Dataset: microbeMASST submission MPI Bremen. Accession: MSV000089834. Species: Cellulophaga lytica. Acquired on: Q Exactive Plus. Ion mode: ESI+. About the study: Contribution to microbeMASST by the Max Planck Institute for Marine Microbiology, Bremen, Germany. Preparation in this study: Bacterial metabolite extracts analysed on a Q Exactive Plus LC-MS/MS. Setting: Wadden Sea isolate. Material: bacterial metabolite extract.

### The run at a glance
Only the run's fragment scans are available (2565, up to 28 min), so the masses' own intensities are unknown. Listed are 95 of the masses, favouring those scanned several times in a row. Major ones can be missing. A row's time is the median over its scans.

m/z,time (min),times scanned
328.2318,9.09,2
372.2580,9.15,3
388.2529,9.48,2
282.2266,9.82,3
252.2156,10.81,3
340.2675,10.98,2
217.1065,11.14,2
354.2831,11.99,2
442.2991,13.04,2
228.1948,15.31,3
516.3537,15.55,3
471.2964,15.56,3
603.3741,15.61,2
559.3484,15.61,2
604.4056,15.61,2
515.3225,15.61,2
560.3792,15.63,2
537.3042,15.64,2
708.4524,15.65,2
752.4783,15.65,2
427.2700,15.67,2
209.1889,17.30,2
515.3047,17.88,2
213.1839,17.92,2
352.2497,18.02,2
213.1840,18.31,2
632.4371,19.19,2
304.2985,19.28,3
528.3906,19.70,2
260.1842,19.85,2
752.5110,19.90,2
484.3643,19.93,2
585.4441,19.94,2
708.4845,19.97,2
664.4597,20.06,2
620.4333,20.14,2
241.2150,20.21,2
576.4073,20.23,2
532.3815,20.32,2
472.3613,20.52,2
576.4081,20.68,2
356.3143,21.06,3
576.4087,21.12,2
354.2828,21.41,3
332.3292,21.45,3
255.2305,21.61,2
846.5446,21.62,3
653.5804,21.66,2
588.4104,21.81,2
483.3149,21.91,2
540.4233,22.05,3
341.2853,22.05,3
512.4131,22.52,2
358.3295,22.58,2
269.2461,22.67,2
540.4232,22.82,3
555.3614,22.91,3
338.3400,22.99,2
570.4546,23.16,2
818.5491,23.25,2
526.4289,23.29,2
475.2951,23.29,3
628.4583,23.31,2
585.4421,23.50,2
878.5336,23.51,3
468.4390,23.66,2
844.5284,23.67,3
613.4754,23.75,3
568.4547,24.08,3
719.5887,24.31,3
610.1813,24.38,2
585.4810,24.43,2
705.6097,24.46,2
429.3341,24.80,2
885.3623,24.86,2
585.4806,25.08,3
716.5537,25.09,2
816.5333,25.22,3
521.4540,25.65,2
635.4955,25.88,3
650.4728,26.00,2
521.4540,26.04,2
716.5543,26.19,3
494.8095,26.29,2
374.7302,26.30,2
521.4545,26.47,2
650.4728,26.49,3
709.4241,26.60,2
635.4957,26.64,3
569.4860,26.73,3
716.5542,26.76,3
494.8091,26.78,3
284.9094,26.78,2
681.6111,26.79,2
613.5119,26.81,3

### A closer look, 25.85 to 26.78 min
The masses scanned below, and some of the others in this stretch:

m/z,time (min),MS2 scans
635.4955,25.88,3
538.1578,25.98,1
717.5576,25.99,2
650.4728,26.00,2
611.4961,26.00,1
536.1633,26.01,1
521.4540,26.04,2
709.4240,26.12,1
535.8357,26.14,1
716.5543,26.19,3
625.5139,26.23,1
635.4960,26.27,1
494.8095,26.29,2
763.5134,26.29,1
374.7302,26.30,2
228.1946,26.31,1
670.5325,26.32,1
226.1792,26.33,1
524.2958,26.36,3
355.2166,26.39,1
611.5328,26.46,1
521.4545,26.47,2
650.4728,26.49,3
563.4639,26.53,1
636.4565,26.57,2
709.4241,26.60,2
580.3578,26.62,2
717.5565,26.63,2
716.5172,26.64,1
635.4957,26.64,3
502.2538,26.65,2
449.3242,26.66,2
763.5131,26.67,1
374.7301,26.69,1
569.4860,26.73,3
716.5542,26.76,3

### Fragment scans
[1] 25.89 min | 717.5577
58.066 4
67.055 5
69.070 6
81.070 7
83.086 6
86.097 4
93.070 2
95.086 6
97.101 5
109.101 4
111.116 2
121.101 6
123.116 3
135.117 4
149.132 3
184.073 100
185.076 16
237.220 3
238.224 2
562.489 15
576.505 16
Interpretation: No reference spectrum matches. No confident formula. By mass alone: 121.101 C9H13+, 95.086 C7H11+, 83.086 C6H11+, 81.070 C6H9+, 69.070 C5H9+.

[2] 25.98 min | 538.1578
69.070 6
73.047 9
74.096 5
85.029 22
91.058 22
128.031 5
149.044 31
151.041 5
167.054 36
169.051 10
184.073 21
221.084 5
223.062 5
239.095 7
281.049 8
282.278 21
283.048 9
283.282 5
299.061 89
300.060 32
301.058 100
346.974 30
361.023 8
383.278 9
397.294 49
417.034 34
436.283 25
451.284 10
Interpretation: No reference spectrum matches. No confident formula. By mass alone: 149.044 C5H9O5+, 85.029 C4H5O2+, 74.096 C4H12N+, 69.070 C5H9+.

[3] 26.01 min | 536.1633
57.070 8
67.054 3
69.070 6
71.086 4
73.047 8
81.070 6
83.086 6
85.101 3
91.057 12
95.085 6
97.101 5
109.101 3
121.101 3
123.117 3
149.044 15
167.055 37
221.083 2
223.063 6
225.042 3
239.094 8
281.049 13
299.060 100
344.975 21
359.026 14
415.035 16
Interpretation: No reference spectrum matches. No confident formula. By mass alone: 149.044 C5H9O5+, 95.085 C7H11+, 83.086 C6H11+, 81.070 C6H9+, 69.070 C5H9+.

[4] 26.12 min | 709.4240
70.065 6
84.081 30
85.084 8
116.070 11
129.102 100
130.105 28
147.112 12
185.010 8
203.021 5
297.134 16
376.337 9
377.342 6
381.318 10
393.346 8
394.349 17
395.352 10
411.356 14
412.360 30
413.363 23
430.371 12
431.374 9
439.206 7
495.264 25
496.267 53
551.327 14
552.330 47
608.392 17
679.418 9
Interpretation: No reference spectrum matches. No confident formula. By mass alone: 147.112 C6H15N2O2+, 129.102 C6H13N2O+, 116.070 C5H10NO2+, 84.081 C5H10N+, 70.065 C4H8N+.

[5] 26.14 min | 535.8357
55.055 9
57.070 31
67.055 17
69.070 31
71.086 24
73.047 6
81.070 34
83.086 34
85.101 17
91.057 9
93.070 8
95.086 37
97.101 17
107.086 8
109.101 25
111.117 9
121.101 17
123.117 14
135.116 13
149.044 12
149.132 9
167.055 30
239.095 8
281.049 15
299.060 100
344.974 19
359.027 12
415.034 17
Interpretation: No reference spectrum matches. No confident formula. By mass alone: 149.044 C5H9O5+, 123.117 C9H15+, 121.101 C9H13+, 111.117 C8H15+, 109.101 C8H13+, 107.086 C8H11+, 97.101 C7H13+, 95.086 C7H11+, 93.070 C7H9+, 85.101 C6H13+, 83.086 C6H11+, 81.070 C6H9+, 71.086 C5H11+, 69.070 C5H9+, 67.055 C5H7+.

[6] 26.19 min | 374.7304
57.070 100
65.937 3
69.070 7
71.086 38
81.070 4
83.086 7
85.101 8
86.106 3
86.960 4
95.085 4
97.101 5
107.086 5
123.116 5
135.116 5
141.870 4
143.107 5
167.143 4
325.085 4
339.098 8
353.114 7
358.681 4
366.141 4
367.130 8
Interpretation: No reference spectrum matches. No confident formula. By mass alone: 97.101 C7H13+, 85.101 C6H13+, 83.086 C6H11+, 71.086 C5H11+, 69.070 C5H9+.

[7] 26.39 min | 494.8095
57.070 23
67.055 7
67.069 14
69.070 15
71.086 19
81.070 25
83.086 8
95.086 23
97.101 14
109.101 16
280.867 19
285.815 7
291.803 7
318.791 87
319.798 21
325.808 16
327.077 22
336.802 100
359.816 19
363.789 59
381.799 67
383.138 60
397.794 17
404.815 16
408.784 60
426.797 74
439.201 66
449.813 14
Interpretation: Likely inorganic or metal-containing ion. Confidence 0.80.

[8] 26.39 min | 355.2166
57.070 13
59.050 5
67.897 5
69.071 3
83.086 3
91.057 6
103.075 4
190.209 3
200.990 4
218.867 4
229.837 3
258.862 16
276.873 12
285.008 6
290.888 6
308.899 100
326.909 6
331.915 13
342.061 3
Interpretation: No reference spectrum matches. No confident formula. By mass alone: 59.050 C3H7O+, 57.070 C4H9+.

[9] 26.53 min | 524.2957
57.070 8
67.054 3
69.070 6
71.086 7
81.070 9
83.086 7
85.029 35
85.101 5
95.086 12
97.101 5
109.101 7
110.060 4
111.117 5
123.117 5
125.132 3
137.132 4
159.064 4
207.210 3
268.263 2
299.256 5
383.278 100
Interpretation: Ion formula C24H47NO9P+; adduct and structure open. Confidence 0.98. Class: Glycerophospholipids.
Peak formulas, by exact mass:
- 57.070 C4H9+
- 69.070 C5H9+
- 71.086 C5H11+
- 81.070 C6H9+
- 83.086 C6H11+
- 85.029 C4H5O2+
- 85.101 C6H13+
- 95.086 C7H11+
- 97.101 C7H13+
- 109.101 C8H13+
- 111.117 C8H15+
- 123.117 C9H15+
- 159.064 C7H11O4+
- 383.278 C22H39O5+

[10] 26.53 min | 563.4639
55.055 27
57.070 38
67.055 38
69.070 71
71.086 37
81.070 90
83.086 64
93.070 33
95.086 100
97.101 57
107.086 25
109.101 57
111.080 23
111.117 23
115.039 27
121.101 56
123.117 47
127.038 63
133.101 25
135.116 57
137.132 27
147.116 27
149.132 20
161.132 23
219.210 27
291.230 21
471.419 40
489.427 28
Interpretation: Ion formula probably C35H63O5+. Confidence 0.79.
Peak formulas, by exact mass:
- 55.055 C4H7+
- 57.070 C4H9+
- 67.055 C5H7+
- 69.070 C5H9+
- 71.086 C5H11+
- 81.070 C6H9+
- 83.086 C6H11+
- 93.070 C7H9+
- 95.086 C7H11+
- 97.101 C7H13+
- 107.086 C8H11+
- 109.101 C8H13+
- 111.080 C7H11O+
- 111.117 C8H15+
- 115.039 C5H7O3+
- 121.101 C9H13+
- 123.117 C9H15+
- 127.038 C6H7O3+
- 133.101 C10H13+
- 135.116 C10H15+
- 137.132 C10H17+
- 147.116 C11H15+
- 149.132 C11H17+
- 161.132 C12H17+
- 219.210 C16H27+
- 471.419 C32H55O2+ loss of C3H8O3

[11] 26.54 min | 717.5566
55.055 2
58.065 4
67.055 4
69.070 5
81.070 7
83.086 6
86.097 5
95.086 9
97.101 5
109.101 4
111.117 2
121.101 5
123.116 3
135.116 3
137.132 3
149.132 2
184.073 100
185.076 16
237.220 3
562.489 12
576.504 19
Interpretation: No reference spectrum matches. No confident formula. By mass alone: 97.101 C7H13+, 95.086 C7H11+, 86.097 C5H12N+, 83.086 C6H11+, 81.070 C6H9+, 69.070 C5H9+.

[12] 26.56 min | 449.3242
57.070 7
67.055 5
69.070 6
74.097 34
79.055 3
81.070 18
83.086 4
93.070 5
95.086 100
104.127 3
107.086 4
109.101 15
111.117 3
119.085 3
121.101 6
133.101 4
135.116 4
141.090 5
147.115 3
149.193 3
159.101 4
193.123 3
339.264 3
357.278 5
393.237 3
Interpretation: Ion formula probably C27H45O5+. Confidence 0.64.
Peak formulas, by exact mass:
- 57.070 C4H9+
- 67.055 C5H7+
- 69.070 C5H9+
- 81.070 C6H9+
- 83.086 C6H11+
- 93.070 C7H9+
- 95.086 C7H11+
- 107.086 C8H11+
- 109.101 C8H13+
- 121.101 C9H13+
- 133.101 C10H13+
- 135.116 C10H15+
- 141.090 C8H13O2+
- 357.278 C24H37O2+ loss of C3H8O3

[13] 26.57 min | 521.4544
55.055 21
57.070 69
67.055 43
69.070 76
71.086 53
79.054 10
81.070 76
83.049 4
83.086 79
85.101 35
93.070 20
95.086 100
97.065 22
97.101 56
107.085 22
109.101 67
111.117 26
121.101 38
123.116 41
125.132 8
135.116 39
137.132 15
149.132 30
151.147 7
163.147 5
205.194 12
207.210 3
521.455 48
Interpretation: Ion formula C33H61O4+; adduct and structure open. Confidence 0.99. Class: Glycerolipids.
Peak formulas, by exact mass:
- 55.055 C4H7+
- 57.070 C4H9+
- 67.055 C5H7+
- 69.070 C5H9+
- 71.086 C5H11+
- 79.054 C6H7+
- 81.070 C6H9+
- 83.049 C5H7O+
- 83.086 C6H11+
- 85.101 C6H13+
- 93.070 C7H9+
- 95.086 C7H11+
- 97.065 C6H9O+
- 97.101 C7H13+
- 107.085 C8H11+
- 109.101 C8H13+
- 111.117 C8H15+
- 121.101 C9H13+
- 123.116 C9H15+
- 125.132 C9H17+
- 135.116 C10H15+
- 137.132 C10H17+
- 149.132 C11H17+
- 151.147 C11H19+
- 163.147 C12H19+
- 205.194 C15H25+
- 521.455 precursor

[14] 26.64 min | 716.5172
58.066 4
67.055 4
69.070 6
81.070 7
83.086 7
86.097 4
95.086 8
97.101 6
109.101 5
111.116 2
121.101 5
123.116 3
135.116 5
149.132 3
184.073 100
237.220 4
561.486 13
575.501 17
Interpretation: Ion formula C39H75NO8P+; adduct and structure open. Confidence 0.98. Class: Glycerophospholipids.
Peak formulas, by exact mass:
- 58.066 C3H8N+
- 67.055 C5H7+
- 69.070 C5H9+
- 81.070 C6H9+
- 83.086 C6H11+
- 86.097 C5H12N+
- 95.086 C7H11+
- 97.101 C7H13+
- 109.101 C8H13+
- 121.101 C9H13+
- 135.116 C10H15+
- 184.073 C5H15NO4P+
- 561.486 C36H65O4+
- 575.501 C37H67O4+

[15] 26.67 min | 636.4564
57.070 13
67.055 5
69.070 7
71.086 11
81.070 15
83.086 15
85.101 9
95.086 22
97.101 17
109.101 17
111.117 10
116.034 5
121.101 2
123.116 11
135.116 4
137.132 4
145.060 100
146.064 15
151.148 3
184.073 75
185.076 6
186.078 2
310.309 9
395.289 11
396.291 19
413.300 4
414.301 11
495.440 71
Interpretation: Ion formula C33H67NO8P+; adduct and structure open. Confidence 1.00. Class: Glycerophospholipids.
Peak formulas, by exact mass:
- 57.070 C4H9+
- 67.055 C5H7+
- 69.070 C5H9+
- 71.086 C5H11+
- 81.070 C6H9+
- 83.086 C6H11+
- 85.101 C6H13+
- 95.086 C7H11+
- 97.101 C7H13+
- 109.101 C8H13+
- 111.117 C8H15+
- 116.034 C4H6NO3+
- 123.116 C9H15+
- 135.116 C10H15+
- 137.132 C10H17+
- 184.073 C5H15NO4P+
- 495.440 C31H59O4+

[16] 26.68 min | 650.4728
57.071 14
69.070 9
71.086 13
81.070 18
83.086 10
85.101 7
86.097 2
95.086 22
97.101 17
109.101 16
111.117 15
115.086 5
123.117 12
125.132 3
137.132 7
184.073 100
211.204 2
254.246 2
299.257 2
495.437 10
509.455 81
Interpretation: Ion formula C34H69NO8P+; adduct and structure open. Confidence 1.00. Class: Glycerophospholipids.
Peak formulas, by exact mass:
- 57.071 C4H9+
- 69.070 C5H9+
- 71.086 C5H11+
- 81.070 C6H9+
- 83.086 C6H11+
- 85.101 C6H13+
- 95.086 C7H11+
- 97.101 C7H13+
- 109.101 C8H13+
- 111.117 C8H15+
- 123.117 C9H15+
- 137.132 C10H17+
- 184.073 C5H15NO4P+
- 509.455 C32H61O4+

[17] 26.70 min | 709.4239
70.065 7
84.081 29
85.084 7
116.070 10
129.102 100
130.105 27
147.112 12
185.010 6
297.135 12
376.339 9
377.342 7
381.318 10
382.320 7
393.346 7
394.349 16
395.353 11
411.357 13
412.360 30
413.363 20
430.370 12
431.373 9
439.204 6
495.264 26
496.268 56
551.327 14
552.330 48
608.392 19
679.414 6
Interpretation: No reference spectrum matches. No confident formula. By mass alone: 147.112 C6H15N2O2+, 129.102 C6H13N2O+, 116.070 C5H10NO2+, 84.081 C5H10N+, 70.065 C4H8N+.

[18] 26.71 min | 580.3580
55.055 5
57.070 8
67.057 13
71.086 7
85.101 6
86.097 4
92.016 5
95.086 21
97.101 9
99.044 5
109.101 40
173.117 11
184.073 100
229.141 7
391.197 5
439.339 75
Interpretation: Ion formula C28H55NO9P+; adduct and structure open. Confidence 0.99. Class: Glycerophospholipids.
Peak formulas, by exact mass:
- 55.055 C4H7+
- 57.070 C4H9+
- 71.086 C5H11+
- 85.101 C6H13+
- 86.097 C5H12N+
- 95.086 C7H11+
- 97.101 C7H13+
- 99.044 C5H7O2+
- 109.101 C8H13+
- 173.117 C9H17O3+
- 184.073 C5H15NO4P+

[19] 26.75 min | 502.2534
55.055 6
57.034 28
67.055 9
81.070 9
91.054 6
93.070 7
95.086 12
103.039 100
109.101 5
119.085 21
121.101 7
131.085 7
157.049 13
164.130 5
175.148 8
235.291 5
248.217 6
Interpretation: Ion formula probably C24H41NO8P+. Confidence 0.68.
Peak formulas, by exact mass:
- 55.055 C4H7+
- 57.034 C3H5O+
- 67.055 C5H7+
- 81.070 C6H9+
- 91.054 C7H7+
- 93.070 C7H9+
- 95.086 C7H11+
- 103.039 C4H7O3+
- 109.101 C8H13+
- 119.085 C9H11+
- 121.101 C9H13+
- 131.085 C10H11+
- 157.049 C7H9O4+
- 175.148 C13H19+

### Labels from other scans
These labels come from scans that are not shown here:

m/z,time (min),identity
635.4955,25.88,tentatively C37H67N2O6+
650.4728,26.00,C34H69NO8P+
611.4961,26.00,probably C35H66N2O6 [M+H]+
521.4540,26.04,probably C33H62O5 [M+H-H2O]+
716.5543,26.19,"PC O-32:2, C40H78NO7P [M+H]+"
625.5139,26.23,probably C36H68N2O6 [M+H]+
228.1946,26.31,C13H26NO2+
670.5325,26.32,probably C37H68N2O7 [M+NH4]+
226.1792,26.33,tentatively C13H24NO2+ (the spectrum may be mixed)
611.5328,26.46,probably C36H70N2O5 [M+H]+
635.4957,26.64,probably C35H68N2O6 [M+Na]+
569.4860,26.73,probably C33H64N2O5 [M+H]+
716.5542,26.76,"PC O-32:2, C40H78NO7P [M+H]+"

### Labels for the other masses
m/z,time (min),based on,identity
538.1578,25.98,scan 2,unknown
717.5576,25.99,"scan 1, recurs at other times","unknown (perhaps background, or a peak's tail)"
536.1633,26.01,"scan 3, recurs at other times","unknown (perhaps background, or a peak's tail)"
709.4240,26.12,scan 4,unknown
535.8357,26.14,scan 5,unknown
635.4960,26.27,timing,probably [M+H-H2O]+ of the molecule that gives 670.5325 (C37H68N2O7)
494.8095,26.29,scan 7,probably an inorganic or metal-containing ion
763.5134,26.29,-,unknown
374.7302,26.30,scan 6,unknown
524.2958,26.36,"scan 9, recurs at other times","C24H47NO9P+ (perhaps background, or a peak's tail)"
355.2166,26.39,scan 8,unknown
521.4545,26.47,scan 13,C33H61O4+
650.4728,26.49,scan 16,C34H69NO8P+
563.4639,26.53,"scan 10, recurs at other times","tentatively C35H63O5+ (perhaps background, or a peak's tail)"
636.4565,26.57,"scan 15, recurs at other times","C33H67NO8P+ (perhaps background, or a peak's tail)"
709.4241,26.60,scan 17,unknown
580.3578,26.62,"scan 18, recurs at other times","C28H55NO9P+ (perhaps background, or a peak's tail)"
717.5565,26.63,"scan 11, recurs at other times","unknown (perhaps background, or a peak's tail)"
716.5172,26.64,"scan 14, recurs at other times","C39H75NO8P+ (perhaps background, or a peak's tail)"
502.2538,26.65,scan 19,tentatively C24H41NO8P+
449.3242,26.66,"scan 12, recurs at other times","tentatively C27H45O5+ (perhaps background, or a peak's tail)"
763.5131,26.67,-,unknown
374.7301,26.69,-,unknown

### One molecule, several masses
- At 26.32 min, 2 masses probably come from one molecule, C37H68N2O7: 670.5325 [M+NH4]+ and 635.4960 [M+H-H2O]+.